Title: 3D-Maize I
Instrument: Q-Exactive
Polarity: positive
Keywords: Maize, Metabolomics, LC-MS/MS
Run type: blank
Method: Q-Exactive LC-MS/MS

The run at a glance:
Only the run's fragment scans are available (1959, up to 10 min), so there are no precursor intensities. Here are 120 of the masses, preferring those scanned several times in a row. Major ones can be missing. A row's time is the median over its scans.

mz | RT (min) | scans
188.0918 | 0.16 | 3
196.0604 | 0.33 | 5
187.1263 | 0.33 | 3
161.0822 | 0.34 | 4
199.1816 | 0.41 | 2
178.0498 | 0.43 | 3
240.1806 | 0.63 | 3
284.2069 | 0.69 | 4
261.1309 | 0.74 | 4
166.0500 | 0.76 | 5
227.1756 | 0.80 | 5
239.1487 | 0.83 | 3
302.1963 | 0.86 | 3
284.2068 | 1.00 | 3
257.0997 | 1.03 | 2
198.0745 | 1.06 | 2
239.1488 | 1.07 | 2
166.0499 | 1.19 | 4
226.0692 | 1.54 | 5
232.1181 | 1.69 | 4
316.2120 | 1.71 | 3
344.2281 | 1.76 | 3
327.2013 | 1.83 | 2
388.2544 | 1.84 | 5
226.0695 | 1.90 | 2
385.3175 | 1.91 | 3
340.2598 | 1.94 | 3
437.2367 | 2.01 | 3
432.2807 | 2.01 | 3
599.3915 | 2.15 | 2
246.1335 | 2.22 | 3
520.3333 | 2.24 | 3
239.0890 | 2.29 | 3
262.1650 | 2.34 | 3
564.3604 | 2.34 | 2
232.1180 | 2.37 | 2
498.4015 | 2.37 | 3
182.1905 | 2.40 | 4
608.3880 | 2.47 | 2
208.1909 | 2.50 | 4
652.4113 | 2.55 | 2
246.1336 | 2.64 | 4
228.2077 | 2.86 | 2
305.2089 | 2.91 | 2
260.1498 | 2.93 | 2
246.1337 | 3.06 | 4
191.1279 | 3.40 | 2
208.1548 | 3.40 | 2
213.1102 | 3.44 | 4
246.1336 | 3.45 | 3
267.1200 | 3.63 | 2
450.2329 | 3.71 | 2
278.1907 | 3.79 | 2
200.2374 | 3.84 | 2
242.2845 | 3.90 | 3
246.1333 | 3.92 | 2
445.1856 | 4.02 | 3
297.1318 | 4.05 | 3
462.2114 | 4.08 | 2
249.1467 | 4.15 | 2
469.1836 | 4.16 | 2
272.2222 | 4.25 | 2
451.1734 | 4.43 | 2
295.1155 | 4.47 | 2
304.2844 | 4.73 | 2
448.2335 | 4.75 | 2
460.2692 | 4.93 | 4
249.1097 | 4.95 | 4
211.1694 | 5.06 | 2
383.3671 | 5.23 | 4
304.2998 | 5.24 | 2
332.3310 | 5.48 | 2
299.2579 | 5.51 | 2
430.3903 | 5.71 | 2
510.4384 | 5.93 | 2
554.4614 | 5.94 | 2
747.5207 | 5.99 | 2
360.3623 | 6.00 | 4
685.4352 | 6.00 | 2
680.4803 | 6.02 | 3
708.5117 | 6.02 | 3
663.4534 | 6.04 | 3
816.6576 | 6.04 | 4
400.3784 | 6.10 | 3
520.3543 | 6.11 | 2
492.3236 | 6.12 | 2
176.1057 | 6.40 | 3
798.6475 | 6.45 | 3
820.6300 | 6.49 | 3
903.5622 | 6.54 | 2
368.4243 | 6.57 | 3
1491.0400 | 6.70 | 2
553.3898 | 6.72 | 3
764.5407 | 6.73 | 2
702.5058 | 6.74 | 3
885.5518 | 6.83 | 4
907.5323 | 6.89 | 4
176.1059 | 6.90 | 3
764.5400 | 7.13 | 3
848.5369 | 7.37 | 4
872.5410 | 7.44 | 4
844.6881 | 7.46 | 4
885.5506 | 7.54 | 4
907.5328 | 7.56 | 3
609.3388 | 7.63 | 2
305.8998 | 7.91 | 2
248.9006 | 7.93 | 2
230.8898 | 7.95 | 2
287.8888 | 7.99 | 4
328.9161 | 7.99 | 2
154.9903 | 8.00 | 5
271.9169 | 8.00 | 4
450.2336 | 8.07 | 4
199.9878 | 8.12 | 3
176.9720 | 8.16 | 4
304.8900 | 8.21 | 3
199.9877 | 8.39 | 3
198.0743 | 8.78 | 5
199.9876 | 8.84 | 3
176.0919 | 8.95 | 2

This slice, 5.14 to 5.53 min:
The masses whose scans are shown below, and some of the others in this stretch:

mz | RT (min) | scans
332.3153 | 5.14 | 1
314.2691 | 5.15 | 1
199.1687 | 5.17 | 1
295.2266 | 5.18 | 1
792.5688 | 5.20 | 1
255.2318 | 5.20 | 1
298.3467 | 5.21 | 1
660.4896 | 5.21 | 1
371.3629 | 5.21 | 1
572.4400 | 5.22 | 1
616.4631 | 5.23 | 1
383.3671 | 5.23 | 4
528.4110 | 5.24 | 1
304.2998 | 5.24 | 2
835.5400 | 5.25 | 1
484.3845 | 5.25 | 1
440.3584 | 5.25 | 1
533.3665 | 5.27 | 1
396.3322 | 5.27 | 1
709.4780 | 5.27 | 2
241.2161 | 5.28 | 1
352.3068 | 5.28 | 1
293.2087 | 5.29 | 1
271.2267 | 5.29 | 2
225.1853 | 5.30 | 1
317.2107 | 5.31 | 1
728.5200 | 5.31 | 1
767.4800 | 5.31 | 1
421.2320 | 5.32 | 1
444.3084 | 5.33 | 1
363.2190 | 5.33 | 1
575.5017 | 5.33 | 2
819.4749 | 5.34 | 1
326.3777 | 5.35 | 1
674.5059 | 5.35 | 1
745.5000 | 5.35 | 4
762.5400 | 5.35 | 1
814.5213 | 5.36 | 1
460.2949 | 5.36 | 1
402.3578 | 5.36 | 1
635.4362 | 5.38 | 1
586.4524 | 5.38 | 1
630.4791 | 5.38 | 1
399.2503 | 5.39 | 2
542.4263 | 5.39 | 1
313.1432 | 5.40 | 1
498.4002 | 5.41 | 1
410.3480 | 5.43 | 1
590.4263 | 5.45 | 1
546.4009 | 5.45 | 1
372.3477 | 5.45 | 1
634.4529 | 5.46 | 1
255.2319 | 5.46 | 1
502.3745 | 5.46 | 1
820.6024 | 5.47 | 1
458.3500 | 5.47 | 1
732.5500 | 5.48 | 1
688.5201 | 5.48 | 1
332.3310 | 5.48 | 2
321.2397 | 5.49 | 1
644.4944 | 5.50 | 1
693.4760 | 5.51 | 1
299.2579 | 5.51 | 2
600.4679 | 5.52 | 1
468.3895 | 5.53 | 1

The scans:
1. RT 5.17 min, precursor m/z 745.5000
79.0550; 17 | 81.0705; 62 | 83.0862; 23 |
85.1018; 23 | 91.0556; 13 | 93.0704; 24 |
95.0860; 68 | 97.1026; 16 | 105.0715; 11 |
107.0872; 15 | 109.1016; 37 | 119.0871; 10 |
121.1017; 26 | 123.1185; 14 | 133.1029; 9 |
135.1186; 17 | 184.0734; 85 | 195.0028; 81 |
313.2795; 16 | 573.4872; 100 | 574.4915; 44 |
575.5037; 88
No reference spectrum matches. No confident formula. By mass alone: 135.1186 C10H15+, 133.1029 C10H13+, 123.1185 C9H15+, 121.1017 C9H13+, 119.0871 C9H11+, 109.1016 C8H13+, 107.0872 C8H11+, 105.0715 C8H9+, 97.1026 C7H13+, 95.0860 C7H11+, 93.0704 C7H9+, 91.0556 C7H7+, 85.1018 C6H13+, 83.0862 C6H11+, 81.0705 C6H9+, 79.0550 C6H7+.

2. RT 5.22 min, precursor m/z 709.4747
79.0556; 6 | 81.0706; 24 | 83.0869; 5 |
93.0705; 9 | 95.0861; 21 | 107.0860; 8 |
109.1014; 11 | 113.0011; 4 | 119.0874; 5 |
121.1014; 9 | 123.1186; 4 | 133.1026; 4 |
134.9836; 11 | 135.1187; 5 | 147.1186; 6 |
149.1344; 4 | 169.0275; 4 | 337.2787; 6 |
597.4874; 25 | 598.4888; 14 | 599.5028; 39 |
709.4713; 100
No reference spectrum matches. No confident formula. By mass alone: 149.1344 C11H17+, 147.1186 C11H15+, 135.1187 C10H15+, 133.1026 C10H13+, 123.1186 C9H15+, 121.1014 C9H13+, 109.1014 C8H13+, 107.0860 C8H11+, 95.0861 C7H11+, 93.0705 C7H9+, 83.0869 C6H11+, 81.0706 C6H9+, 79.0556 C6H7+.

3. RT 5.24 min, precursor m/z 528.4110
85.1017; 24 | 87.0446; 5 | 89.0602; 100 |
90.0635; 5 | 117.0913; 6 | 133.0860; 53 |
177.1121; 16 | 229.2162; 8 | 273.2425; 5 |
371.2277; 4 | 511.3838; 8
Tentatively CCCCCCCCCCOCCOCCOCCOCCOCCOCCOCCOCCO or a related isomer (C26H54O9, [M+NH4]+). Likely class: Organooxygen compounds.
Peak formulas, by exact mass:
m/z 511.3838 C26H55O9+
m/z 371.2277 C16H35O9+
m/z 273.2425 C16H33O3+
m/z 229.2162 C14H29O2+
m/z 177.1121 C8H17O4+
m/z 133.0860 C6H13O3+
m/z 117.0913 C6H13O2+
m/z 89.0602 C4H9O2+
m/z 87.0446 C4H7O2+
m/z 85.1017 C6H13+

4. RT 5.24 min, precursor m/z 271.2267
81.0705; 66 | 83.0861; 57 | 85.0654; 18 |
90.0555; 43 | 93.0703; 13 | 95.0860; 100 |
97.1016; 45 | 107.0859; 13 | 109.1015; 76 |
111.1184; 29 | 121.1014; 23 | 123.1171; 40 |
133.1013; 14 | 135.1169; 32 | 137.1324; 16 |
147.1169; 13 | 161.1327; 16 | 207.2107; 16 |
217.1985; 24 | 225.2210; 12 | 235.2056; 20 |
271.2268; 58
Ion C16H31O3+, likely [M+H]+ of C16H30O3; structure open.
Peak formulas, by exact mass:
m/z 271.2268 C16H31O3+ (precursor)
m/z 235.2056 C16H27O+
m/z 225.2210 C15H29O+
m/z 207.2107 C15H27+
m/z 147.1169 C11H15+
m/z 137.1324 C10H17+
m/z 135.1169 C10H15+
m/z 133.1013 C10H13+
m/z 123.1171 C9H15+
m/z 121.1014 C9H13+
m/z 111.1184 C8H15+
m/z 109.1015 C8H13+
m/z 107.0859 C8H11+
m/z 97.1016 C7H13+
m/z 95.0860 C7H11+
m/z 93.0703 C7H9+
m/z 85.0654 C5H9O+
m/z 83.0861 C6H11+
m/z 81.0705 C6H9+

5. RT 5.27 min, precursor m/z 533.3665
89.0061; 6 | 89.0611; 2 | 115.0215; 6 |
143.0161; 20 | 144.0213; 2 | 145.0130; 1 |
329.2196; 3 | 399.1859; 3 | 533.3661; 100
Elutes with scan 3, and together they fit one molecule, C26H54O9, as [M+NH4]+ there and [M+Na]+ here. So this ion is probably C26H54NaO9+.

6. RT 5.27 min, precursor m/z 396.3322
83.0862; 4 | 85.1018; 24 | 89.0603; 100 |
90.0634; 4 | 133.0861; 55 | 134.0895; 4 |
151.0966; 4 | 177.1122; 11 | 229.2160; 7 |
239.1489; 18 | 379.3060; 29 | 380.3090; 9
Tentatively 2-[2-[2-[2-(2-decoxyethoxy)ethoxy]ethoxy]ethoxy]ethanol, CCCCCCCCCCOCCOCCOCCOCCOCCO or a related isomer (C20H42O6, [M+NH4]+). Likely class: Organooxygen compounds.
Peak formulas, by exact mass:
m/z 379.3060 C20H43O6+
m/z 239.1489 C10H23O6+
m/z 177.1122 C8H17O4+
m/z 151.0966 C6H15O4+
m/z 133.0861 C6H13O3+
m/z 89.0603 C4H9O2+
m/z 85.1018 C6H13+
m/z 83.0862 C6H11+

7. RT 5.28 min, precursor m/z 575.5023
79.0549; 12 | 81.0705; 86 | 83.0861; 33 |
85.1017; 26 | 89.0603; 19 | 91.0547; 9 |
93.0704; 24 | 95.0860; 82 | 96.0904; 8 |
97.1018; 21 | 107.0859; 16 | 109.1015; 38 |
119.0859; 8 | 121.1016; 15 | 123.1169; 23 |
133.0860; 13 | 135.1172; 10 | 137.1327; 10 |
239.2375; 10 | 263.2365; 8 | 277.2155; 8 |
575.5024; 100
Ion C37H67O4+, likely [M+H-H2O]+ of C37H68O5; structure open. Likely class: Glycerolipids.
Peak formulas, by exact mass:
m/z 575.5024 C37H67O4+ (precursor)
m/z 277.2155 C18H29O2+
m/z 263.2365 C18H31O+
m/z 239.2375 C16H31O+
m/z 137.1327 C10H17+
m/z 135.1172 C10H15+
m/z 123.1169 C9H15+
m/z 121.1016 C9H13+
m/z 119.0859 C9H11+
m/z 109.1015 C8H13+
m/z 107.0859 C8H11+
m/z 97.1018 C7H13+
m/z 95.0860 C7H11+
m/z 93.0704 C7H9+
m/z 91.0547 C7H7+
m/z 85.1017 C6H13+
m/z 83.0861 C6H11+
m/z 81.0705 C6H9+
m/z 79.0549 C6H7+

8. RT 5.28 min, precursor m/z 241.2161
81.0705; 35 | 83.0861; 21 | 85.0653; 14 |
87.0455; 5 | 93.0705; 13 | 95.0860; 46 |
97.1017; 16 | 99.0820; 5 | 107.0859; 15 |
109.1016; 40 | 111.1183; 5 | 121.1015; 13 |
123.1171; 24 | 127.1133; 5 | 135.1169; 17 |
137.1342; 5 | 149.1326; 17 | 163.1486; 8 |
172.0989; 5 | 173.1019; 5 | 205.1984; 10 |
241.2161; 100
Ion formula C15H29O2+; adduct and structure open.
Peak formulas, by exact mass:
m/z 241.2161 C15H29O2+ (precursor)
m/z 163.1486 C12H19+
m/z 137.1342 C10H17+
m/z 127.1133 C8H15O+
m/z 123.1171 C9H15+
m/z 121.1015 C9H13+
m/z 111.1183 C8H15+
m/z 109.1016 C8H13+
m/z 107.0859 C8H11+
m/z 99.0820 C6H11O+
m/z 97.1017 C7H13+
m/z 95.0860 C7H11+
m/z 93.0705 C7H9+
m/z 87.0455 C4H7O2+
m/z 85.0653 C5H9O+
m/z 83.0861 C6H11+
m/z 81.0705 C6H9+

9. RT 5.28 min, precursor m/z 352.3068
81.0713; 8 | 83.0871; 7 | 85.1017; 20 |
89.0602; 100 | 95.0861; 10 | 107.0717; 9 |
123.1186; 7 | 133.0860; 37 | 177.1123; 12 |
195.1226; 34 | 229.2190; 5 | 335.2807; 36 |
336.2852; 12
Ion C18H42NO5+, likely [M+NH4]+ of C18H38O5; structure open. Likely class: Organooxygen compounds.
Chance of each structure for C18H38O5 [M+NH4]+:
2-[2-[2-(2-decoxyethoxy)ethoxy]ethoxy]ethanol, CCCCCCCCCCOCCOCCOCCOCCO 0.37
2-[2-[2-[2-(8-methylnonoxy)ethoxy]ethoxy]ethoxy]ethanol, CC(C)CCCCCCCOCCOCCOCCOCCO 0.05
none of these 0.58
Peak formulas, by exact mass:
m/z 335.2807 C18H39O5+
m/z 195.1226 C8H19O5+
m/z 123.1186 C9H15+
m/z 107.0717 C4H11O3+
m/z 95.0861 C7H11+
m/z 85.1017 C6H13+
m/z 83.0871 C6H11+
m/z 81.0713 C6H9+

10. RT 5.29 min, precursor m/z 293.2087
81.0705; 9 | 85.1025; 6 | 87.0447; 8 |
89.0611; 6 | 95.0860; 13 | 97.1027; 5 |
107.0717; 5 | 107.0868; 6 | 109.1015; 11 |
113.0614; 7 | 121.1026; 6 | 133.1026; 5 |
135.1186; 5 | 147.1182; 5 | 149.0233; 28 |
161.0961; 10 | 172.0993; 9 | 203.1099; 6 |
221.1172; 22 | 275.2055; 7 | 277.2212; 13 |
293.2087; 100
Comes out with scan 4, and the two masses fit one molecule, C16H30O3, as [M+H]+ there and [M+Na]+ here. From this scan alone: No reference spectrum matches. No confident formula. By mass alone: 135.1186 C10H15+, 113.0614 C6H9O2+, 109.1015 C8H13+, 97.1027 C7H13+, 95.0860 C7H11+, 89.0611 C4H9O2+, 87.0447 C4H7O2+, 85.1025 C6H13+, 81.0705 C6H9+.

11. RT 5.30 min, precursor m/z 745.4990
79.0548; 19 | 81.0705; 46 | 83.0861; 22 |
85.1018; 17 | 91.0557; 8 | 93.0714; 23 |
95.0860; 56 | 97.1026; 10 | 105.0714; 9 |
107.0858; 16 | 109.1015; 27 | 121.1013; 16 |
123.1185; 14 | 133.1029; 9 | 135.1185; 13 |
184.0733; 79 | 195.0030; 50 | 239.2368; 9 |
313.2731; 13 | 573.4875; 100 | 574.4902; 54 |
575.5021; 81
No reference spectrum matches. Tentative formulas, best first: C38H75NaO10P+, score 0.10. By mass alone: 135.1185 C10H15+, 133.1029 C10H13+, 123.1185 C9H15+, 109.1015 C8H13+, 107.0858 C8H11+, 105.0714 C8H9+, 97.1026 C7H13+, 95.0860 C7H11+, 93.0714 C7H9+, 91.0557 C7H7+, 85.1018 C6H13+, 83.0861 C6H11+, 81.0705 C6H9+, 79.0548 C6H7+.

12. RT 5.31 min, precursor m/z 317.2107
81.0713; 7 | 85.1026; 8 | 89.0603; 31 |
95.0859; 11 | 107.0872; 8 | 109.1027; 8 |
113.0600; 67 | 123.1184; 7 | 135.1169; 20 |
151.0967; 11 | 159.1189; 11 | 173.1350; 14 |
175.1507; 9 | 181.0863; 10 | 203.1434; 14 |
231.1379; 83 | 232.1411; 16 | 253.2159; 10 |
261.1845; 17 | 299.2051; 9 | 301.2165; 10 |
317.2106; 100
Ion formula probably C18H30NaO3+. This scan alone may not settle the call.
Peak formulas, by exact mass:
m/z 317.2106 C18H30NaO3+ (precursor)
m/z 203.1434 C14H19O+
m/z 181.0863 C10H13O3+
m/z 135.1169 C10H15+
m/z 123.1184 C9H15+
m/z 113.0600 C6H9O2+
m/z 109.1027 C8H13+
m/z 107.0872 C8H11+
m/z 95.0859 C7H11+
m/z 85.1026 C6H13+
m/z 81.0713 C6H9+

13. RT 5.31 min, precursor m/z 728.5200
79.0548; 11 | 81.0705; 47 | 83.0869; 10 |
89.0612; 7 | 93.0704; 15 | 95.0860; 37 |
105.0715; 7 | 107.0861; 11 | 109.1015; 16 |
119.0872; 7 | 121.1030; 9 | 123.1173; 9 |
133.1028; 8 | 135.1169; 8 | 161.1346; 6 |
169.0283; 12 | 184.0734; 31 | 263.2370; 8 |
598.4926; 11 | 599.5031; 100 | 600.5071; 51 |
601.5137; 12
Ion formula probably C40H75NO8P+.
Peak formulas, by exact mass:
m/z 599.5031 C39H67O4+
m/z 263.2370 C18H31O+
m/z 184.0734 C5H15NO4P+
m/z 135.1169 C10H15+
m/z 133.1028 C10H13+
m/z 123.1173 C9H15+
m/z 121.1030 C9H13+
m/z 119.0872 C9H11+
m/z 109.1015 C8H13+
m/z 107.0861 C8H11+
m/z 105.0715 C8H9+
m/z 95.0860 C7H11+
m/z 93.0704 C7H9+
m/z 83.0869 C6H11+
m/z 81.0705 C6H9+
m/z 79.0548 C6H7+

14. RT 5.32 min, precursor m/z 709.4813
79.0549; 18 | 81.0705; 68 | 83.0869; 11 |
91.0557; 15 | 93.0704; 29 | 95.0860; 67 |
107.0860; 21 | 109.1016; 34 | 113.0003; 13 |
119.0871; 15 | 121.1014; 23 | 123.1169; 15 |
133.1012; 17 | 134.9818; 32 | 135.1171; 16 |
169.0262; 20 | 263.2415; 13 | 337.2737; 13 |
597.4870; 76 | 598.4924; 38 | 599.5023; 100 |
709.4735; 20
Ion C38H71NaO8P+, likely [M+Na]+ of C38H71O8P; structure open. Likely class: Glycerophospholipids.
Peak formulas, by exact mass:
m/z 709.4735 C38H71NaO8P+ (precursor)
m/z 599.5023 C37H68NaO4+
m/z 135.1171 C10H15+
m/z 134.9818 CH5NaO4P+
m/z 133.1012 C10H13+
m/z 123.1169 C9H15+
m/z 121.1014 C9H13+
m/z 119.0871 C9H11+
m/z 109.1016 C8H13+
m/z 107.0860 C8H11+
m/z 95.0860 C7H11+
m/z 93.0704 C7H9+
m/z 91.0557 C7H7+
m/z 83.0869 C6H11+
m/z 81.0705 C6H9+
m/z 79.0549 C6H7+

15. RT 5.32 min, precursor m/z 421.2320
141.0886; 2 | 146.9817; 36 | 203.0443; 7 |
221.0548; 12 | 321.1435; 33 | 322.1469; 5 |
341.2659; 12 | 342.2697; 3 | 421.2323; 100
Ion formula C18H39NaO7P+; adduct and structure open. Likely class: Organic phosphoric acids and derivatives.
Peak formulas, by exact mass:
m/z 421.2323 C18H39NaO7P+ (precursor)
m/z 341.2659 C18H38NaO4+
m/z 321.1435 C12H27NaO6P+
m/z 221.0548 C6H15NaO5P+
m/z 203.0443 C6H13NaO4P+
m/z 146.9817 C2H5NaO4P+
m/z 141.0886 C6H14NaO2+

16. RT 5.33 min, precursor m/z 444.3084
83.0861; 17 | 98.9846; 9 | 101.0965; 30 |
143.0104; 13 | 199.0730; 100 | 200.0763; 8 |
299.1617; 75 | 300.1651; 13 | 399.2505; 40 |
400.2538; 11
Ion C20H47NO7P+, likely [M+NH4]+ of C20H43O7P; structure open.
Chance of each structure for C20H43O7P [M+NH4]+:
CCCCCCOCCOP(=O)(OCCOCCCC)OCCOCCCC (in silico) 0.10
none of these 0.90
Peak formulas, by exact mass:
m/z 399.2505 C18H40O7P+
m/z 299.1617 C12H28O6P+
m/z 199.0730 C6H16O5P+
m/z 143.0104 C2H8O5P+
m/z 101.0965 C6H13O+
m/z 98.9846 H4O4P+
m/z 83.0861 C6H11+

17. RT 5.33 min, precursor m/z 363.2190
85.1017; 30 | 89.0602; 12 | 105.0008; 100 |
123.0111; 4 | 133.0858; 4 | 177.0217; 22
Ion C18H35O5S+, likely [M+H]+ of C18H34O5S; structure open. Likely class: Carboxylic acids and derivatives.
Chance of each structure for C18H34O5S [M+H]+:
CCCCCCCCCCCCOC(=O)CCS(=O)CCC(=O)O (in silico) 0.12
none of these 0.88
Peak formulas, by exact mass:
m/z 177.0217 C6H9O4S+
m/z 123.0111 C3H7O3S+
m/z 105.0008 C3H5O2S+
m/z 85.1017 C6H13+

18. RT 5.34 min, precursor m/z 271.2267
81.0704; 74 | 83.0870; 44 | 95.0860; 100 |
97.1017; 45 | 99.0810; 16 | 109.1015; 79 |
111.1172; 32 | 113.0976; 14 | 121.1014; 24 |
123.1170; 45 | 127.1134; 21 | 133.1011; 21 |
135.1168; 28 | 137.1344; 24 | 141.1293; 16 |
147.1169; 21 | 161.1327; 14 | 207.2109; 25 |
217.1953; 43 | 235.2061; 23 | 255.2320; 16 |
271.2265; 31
Ion C16H31O3+, likely [M+H]+ of C16H30O3; structure open.
Peak formulas, by exact mass:
m/z 271.2265 C16H31O3+ (precursor)
m/z 235.2061 C16H27O+
m/z 217.1953 C16H25+
m/z 207.2109 C15H27+
m/z 147.1169 C11H15+
m/z 141.1293 C9H17O+
m/z 137.1344 C10H17+
m/z 135.1168 C10H15+
m/z 133.1011 C10H13+
m/z 127.1134 C8H15O+
m/z 123.1170 C9H15+
m/z 121.1014 C9H13+
m/z 113.0976 C7H13O+
m/z 111.1172 C8H15+
m/z 109.1015 C8H13+
m/z 99.0810 C6H11O+
m/z 97.1017 C7H13+
m/z 95.0860 C7H11+
m/z 83.0870 C6H11+
m/z 81.0704 C6H9+

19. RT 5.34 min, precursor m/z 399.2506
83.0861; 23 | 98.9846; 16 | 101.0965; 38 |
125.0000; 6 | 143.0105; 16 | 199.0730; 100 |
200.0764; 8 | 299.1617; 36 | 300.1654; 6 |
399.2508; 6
C18H39O7P, seen as [M+H]+. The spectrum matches Tri(butoxyethyl)phosphate, CCCCOCCOP(=O)(OCCOCCCC)OCCOCCCC (MSI level 2). Compound class: Organic acids and derivatives / Organic phosphoric acids and derivatives.
Peak formulas, by exact mass:
m/z 399.2508 C18H40O7P+ (precursor)
m/z 299.1617 C12H28O6P+ (piece *OP(=O)(OCCOCCCC)OCCOCCCC)
m/z 199.0730 C6H16O5P+
m/z 143.0105 C2H8O5P+
m/z 125.0000 C2H6O4P+
m/z 101.0965 C6H13O+ (piece *CCOCCCC)
m/z 98.9846 H4O4P+
m/z 83.0861 C6H11+

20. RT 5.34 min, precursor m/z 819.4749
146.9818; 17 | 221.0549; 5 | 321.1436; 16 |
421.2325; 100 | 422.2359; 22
Elutes with scan 19, and together they fit one molecule, C18H39O7P, as [M+H]+ there and [2M+Na]+ here. The ion is then C36H78NaO14P2+.
Peak formulas, by exact mass:
m/z 221.0549 C6H15NaO5P+

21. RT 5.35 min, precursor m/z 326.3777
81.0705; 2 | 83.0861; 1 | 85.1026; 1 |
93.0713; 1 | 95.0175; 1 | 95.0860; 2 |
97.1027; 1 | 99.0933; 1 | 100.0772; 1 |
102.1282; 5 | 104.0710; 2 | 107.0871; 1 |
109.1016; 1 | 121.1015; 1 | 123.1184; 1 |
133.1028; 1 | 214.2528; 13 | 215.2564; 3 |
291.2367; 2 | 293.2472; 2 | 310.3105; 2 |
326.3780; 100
Ion formula C22H48N+; adduct and structure open. Likely class: Organonitrogen compounds.
Peak formulas, by exact mass:
m/z 326.3780 C22H48N+ (precursor)
m/z 214.2528 C14H32N+
m/z 102.1282 C6H16N+
m/z 97.1027 C7H13+
m/z 85.1026 C6H13+
m/z 83.0861 C6H11+

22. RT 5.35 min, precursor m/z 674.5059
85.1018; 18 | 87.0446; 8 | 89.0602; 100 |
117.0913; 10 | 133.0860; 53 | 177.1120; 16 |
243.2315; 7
Tentatively CCCCCCCCCCCOCCOCCOCCOCCOCCOCCOCCOCCOCCOCCOCCO or a related isomer (C33H68O12, [M+NH4]+). Likely class: Organooxygen compounds.
Peak formulas, by exact mass:
m/z 243.2315 C15H31O2+
m/z 177.1120 C8H17O4+
m/z 133.0860 C6H13O3+
m/z 117.0913 C6H13O2+
m/z 89.0602 C4H9O2+
m/z 87.0446 C4H7O2+
m/z 85.1018 C6H13+

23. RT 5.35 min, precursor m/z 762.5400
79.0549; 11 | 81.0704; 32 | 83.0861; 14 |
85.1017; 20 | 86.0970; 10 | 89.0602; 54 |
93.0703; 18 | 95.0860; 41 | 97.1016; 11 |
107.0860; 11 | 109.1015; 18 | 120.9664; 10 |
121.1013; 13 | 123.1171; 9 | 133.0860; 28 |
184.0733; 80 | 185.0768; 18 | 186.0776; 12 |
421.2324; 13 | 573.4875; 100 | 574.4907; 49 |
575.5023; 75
Lipid: PC O-36:7 (C44H76NO7P, [M+H]+).
Peak formulas, by exact mass:
m/z 573.4875 C37H65O4+
m/z 184.0733 C5H15NO4P+
m/z 123.1171 C9H15+
m/z 121.1013 C9H13+
m/z 109.1015 C8H13+
m/z 107.0860 C8H11+
m/z 97.1016 C7H13+
m/z 95.0860 C7H11+
m/z 93.0703 C7H9+
m/z 86.0970 C5H12N+
m/z 85.1017 C6H13+
m/z 83.0861 C6H11+
m/z 81.0704 C6H9+
m/z 79.0549 C6H7+

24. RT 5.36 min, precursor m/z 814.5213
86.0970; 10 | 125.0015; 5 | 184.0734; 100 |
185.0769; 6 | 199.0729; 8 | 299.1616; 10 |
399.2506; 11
Ion formula probably C36H82NO14P2+. This ion alone may not settle the call.
Peak formulas, by exact mass:
m/z 399.2506 C18H40O7P+
m/z 299.1616 C12H28O6P+
m/z 199.0729 C6H16O5P+
m/z 184.0734 C5H15NO4P+
m/z 125.0015 C2H6O4P+
m/z 86.0970 C5H12N+

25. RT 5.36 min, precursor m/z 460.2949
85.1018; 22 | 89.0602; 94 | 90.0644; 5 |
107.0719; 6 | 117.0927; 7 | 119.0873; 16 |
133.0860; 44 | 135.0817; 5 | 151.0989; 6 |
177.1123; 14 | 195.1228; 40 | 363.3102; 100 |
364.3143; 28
[M+NH4]+ of C20H42O8S; probably CCCCCCCCCCCCOCCOCCOCCOCCOS(=O)(=O)O or a near isomer. Likely class: Organic sulfuric acids and derivatives.
Peak formulas, by exact mass:
m/z 363.3102 C20H43O5+
m/z 195.1228 C8H19O5+
m/z 177.1123 C8H17O4+
m/z 135.0817 C9H11O+
m/z 133.0860 C6H13O3+
m/z 119.0873 C9H11+
m/z 117.0927 C6H13O2+
m/z 107.0719 C4H11O3+
m/z 89.0602 C4H9O2+
m/z 85.1018 C6H13+

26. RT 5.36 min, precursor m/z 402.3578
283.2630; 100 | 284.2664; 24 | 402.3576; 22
[M]+ of C23H48NO4; probably 2-hexadecanoyloxyethyl-bis(2-hydroxyethyl)-methylazanium, CCCCCCCCCCCCCCCC(=O)OCC[N+](C)(CCO)CCO or a near isomer.
Peak formulas, by exact mass:
m/z 402.3576 C23H48NO4+ (precursor)
m/z 283.2630 C18H35O2+

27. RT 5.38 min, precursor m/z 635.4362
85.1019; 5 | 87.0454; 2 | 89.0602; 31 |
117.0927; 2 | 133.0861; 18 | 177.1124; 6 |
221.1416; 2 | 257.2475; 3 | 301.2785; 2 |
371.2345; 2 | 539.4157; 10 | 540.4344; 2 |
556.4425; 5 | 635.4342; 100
Tentatively CCCCCCCCCCCOCCOCCOCCOCCOCCOCCOCCOCCOCCOCCO or a related isomer (C31H64O11, [M+Na]+). Likely class: Organooxygen compounds. This ion alone may not settle the call.
Peak formulas, by exact mass:
m/z 635.4342 C31H64NaO11+ (precursor)
m/z 539.4157 C28H59O9+
m/z 257.2475 C16H33O2+
m/z 177.1124 C8H17O4+
m/z 133.0861 C6H13O3+
m/z 117.0927 C6H13O2+
m/z 89.0602 C4H9O2+
m/z 87.0454 C4H7O2+
m/z 85.1019 C6H13+

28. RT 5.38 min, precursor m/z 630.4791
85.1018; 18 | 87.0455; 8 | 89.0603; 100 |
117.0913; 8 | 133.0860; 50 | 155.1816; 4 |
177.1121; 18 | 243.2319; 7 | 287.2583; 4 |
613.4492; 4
Appears at about the same time as scan 27, and together they fit one molecule, C31H64O11, as [M+Na]+ there and [M+NH4]+ here. Tentatively CCCCCCCCCCCOCCOCCOCCOCCOCCOCCOCCOCCOCCOCCO or a related isomer (C31H64O11, [M+NH4]+). Likely class: Organooxygen compounds.
Peak formulas, by exact mass:
m/z 287.2583 C17H35O3+
m/z 243.2319 C15H31O2+
m/z 177.1121 C8H17O4+
m/z 133.0860 C6H13O3+
m/z 117.0913 C6H13O2+
m/z 89.0603 C4H9O2+
m/z 87.0455 C4H7O2+
m/z 85.1018 C6H13+

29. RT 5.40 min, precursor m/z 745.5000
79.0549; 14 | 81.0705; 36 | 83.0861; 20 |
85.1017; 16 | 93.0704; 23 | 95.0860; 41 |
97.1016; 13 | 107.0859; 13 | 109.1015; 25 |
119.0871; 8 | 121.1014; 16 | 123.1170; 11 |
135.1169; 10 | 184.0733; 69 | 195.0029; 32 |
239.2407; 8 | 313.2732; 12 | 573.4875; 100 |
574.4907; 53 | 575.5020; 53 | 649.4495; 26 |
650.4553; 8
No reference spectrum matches. No confident formula. By mass alone: 119.0871 C9H11+, 109.1015 C8H13+, 107.0859 C8H11+, 97.1016 C7H13+, 95.0860 C7H11+, 93.0704 C7H9+, 85.1017 C6H13+, 83.0861 C6H11+, 81.0705 C6H9+, 79.0549 C6H7+.

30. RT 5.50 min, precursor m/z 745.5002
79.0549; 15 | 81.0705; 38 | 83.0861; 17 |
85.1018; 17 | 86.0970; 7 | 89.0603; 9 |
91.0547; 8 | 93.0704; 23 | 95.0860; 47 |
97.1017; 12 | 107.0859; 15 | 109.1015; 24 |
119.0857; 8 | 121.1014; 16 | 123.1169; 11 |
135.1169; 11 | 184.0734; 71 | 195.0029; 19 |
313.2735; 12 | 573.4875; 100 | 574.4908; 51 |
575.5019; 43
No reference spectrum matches. No confident formula. By mass alone: 119.0857 C9H11+, 109.1015 C8H13+, 107.0859 C8H11+, 97.1017 C7H13+, 95.0860 C7H11+, 93.0704 C7H9+, 91.0547 C7H7+, 89.0603 C4H9O2+, 86.0970 C5H12N+, 85.1018 C6H13+, 83.0861 C6H11+, 81.0705 C6H9+, 79.0549 C6H7+.

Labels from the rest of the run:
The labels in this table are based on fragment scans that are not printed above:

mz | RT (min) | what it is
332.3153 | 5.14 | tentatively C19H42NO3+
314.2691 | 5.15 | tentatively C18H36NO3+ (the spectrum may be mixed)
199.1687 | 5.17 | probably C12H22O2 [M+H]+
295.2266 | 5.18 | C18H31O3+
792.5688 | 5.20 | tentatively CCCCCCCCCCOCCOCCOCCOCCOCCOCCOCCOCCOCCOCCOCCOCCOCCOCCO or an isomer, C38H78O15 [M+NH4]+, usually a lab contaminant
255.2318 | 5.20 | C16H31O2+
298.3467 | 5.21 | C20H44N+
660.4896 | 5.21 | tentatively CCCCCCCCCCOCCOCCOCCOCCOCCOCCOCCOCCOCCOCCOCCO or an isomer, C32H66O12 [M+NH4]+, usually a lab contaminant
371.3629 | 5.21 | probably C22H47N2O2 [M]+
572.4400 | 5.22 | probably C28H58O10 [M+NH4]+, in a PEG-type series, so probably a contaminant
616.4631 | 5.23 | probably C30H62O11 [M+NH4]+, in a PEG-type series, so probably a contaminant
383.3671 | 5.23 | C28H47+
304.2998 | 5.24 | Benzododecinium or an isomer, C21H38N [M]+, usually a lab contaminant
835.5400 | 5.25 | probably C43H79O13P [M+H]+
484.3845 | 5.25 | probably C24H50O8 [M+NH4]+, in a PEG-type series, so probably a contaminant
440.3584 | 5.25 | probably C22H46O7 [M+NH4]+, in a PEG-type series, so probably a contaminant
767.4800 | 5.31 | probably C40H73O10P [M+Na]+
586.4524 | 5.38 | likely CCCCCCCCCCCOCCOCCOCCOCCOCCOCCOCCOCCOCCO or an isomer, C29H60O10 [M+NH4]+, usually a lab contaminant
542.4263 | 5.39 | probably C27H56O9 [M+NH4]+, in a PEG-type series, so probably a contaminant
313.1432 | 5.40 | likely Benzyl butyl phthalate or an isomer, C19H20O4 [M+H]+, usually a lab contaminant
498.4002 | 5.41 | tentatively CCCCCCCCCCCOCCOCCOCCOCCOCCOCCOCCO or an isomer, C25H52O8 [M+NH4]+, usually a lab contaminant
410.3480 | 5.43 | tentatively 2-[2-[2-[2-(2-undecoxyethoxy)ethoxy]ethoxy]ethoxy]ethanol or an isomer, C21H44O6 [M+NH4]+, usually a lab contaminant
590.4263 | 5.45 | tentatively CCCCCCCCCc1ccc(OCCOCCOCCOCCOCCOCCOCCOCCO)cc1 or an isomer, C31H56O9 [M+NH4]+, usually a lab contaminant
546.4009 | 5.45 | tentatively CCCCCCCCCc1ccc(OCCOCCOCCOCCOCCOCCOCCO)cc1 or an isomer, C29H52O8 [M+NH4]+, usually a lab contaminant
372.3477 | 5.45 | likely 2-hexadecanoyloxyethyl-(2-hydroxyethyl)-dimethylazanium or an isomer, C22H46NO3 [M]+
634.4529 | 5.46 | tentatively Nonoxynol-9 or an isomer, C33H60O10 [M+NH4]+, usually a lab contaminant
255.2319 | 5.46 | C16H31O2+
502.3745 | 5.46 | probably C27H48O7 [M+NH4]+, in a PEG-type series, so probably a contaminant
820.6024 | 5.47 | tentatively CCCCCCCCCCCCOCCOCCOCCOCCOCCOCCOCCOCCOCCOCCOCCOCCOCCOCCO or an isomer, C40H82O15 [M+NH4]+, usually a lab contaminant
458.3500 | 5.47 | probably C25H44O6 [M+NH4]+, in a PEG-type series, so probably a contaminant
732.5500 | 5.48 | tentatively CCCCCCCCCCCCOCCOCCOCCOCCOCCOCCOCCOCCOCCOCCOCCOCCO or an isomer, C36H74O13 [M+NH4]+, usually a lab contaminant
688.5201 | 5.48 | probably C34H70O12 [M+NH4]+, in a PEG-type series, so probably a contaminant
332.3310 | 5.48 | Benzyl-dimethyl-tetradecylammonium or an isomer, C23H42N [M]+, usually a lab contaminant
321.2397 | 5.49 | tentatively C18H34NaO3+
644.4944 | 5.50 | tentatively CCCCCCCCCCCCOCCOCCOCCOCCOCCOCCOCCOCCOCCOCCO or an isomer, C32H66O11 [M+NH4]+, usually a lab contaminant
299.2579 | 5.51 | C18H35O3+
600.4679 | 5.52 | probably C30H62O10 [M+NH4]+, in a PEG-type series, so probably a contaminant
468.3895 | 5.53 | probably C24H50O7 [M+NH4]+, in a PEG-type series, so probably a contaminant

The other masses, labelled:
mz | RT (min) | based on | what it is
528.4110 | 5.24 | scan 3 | tentatively CCCCCCCCCCOCCOCCOCCOCCOCCOCCOCCOCCO or an isomer, C26H54O9 [M+NH4]+, usually a lab contaminant
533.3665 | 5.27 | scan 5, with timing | probably [M+Na]+ of the molecule that gives 528.4110 (tentatively CCCCCCCCCCOCCOCCOCCOCCOCCOCCOCCOCCO or an isomer), usually a lab contaminant
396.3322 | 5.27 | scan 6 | tentatively 2-[2-[2-[2-(2-decoxyethoxy)ethoxy]ethoxy]ethoxy]ethanol or an isomer, C20H42O6 [M+NH4]+, usually a lab contaminant
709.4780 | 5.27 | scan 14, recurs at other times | probably C38H71O8P [M+Na]+ (perhaps background, or a peak's tail)
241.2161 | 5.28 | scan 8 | C15H29O2+
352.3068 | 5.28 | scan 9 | probably C18H38O5 [M+NH4]+, in a PEG-type series, so probably a contaminant
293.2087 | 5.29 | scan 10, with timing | probably [M+Na]+ of the molecule that gives 271.2267 (C16H30O3)
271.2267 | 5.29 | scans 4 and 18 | probably C16H30O3 [M+H]+
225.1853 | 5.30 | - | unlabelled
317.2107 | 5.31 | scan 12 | tentatively C18H30NaO3+
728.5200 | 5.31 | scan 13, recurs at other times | tentatively C40H75NO8P+ (perhaps background, or a peak's tail)
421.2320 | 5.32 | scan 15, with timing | probably [M+Na]+ of the molecule that gives 399.2503 (putatively Tri(butoxyethyl)phosphate), usually a lab contaminant
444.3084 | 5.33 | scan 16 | probably C20H43O7P [M+NH4]+
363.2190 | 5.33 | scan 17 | probably C18H34O5S [M+H]+
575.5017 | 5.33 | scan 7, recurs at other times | probably C37H68O5 [M+H-H2O]+ (perhaps background, or a peak's tail)
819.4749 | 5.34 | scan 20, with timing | probably [2M+Na]+ of the molecule that gives 399.2503 (putatively Tri(butoxyethyl)phosphate), usually a lab contaminant
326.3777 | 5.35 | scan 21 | C22H48N+
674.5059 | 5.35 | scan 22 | tentatively CCCCCCCCCCCOCCOCCOCCOCCOCCOCCOCCOCCOCCOCCOCCO or an isomer, C33H68O12 [M+NH4]+, usually a lab contaminant
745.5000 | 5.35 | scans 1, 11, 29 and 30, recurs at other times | unlabelled (perhaps background, or a peak's tail)
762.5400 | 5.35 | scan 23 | PC O-36:7, C44H76NO7P [M+H]+
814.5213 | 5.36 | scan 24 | tentatively C36H82NO14P2+
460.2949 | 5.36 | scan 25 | likely CCCCCCCCCCCCOCCOCCOCCOCCOS(=O)(=O)O or an isomer, C20H42O8S [M+NH4]+, usually a lab contaminant
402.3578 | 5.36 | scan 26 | likely 2-hexadecanoyloxyethyl-bis(2-hydroxyethyl)-methylazanium or an isomer, C23H48NO4 [M]+, usually a lab contaminant
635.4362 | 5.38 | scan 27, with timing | probably [M+Na]+ of the molecule that gives 630.4791 (tentatively CCCCCCCCCCCOCCOCCOCCOCCOCCOCCOCCOCCOCCOCCO or an isomer), usually a lab contaminant
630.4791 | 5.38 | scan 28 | tentatively CCCCCCCCCCCOCCOCCOCCOCCOCCOCCOCCOCCOCCOCCO or an isomer, C31H64O11 [M+NH4]+, usually a lab contaminant
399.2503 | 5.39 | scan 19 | putatively Tri(butoxyethyl)phosphate, C18H39O7P [M+H]+, usually a lab contaminant
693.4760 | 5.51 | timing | probably [M+Na]+ of the molecule that gives 688.5201 (C34H70O12), in a PEG-type series, so probably a contaminant

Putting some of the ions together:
- At 5.24 min, 2 masses probably come from one molecule, tentatively CCCCCCCCCCOCCOCCOCCOCCOCCOCCOCCOCCO or an isomer (C26H54O9), usually a lab contaminant: 528.4110 [M+NH4]+ and 533.3665 [M+Na]+.
- At 5.29 min, 2 masses probably come from one molecule, C16H30O3: 271.2267 [M+H]+ and 293.2087 [M+Na]+.
- At 5.38 min, 2 masses probably come from one molecule, tentatively CCCCCCCCCCCOCCOCCOCCOCCOCCOCCOCCOCCOCCOCCO or an isomer (C31H64O11), usually a lab contaminant: 630.4791 [M+NH4]+ and 635.4362 [M+Na]+.
- At 5.39 min, 3 masses probably come from one molecule, putatively Tri(butoxyethyl)phosphate (C18H39O7P), usually a lab contaminant: 399.2503 [M+H]+, 421.2320 [M+Na]+ and 819.4749 [2M+Na]+.
- At 5.48 min, 2 masses probably come from one molecule, C34H70O12, in a PEG-type series, so probably a contaminant: 688.5201 [M+NH4]+ and 693.4760 [M+Na]+.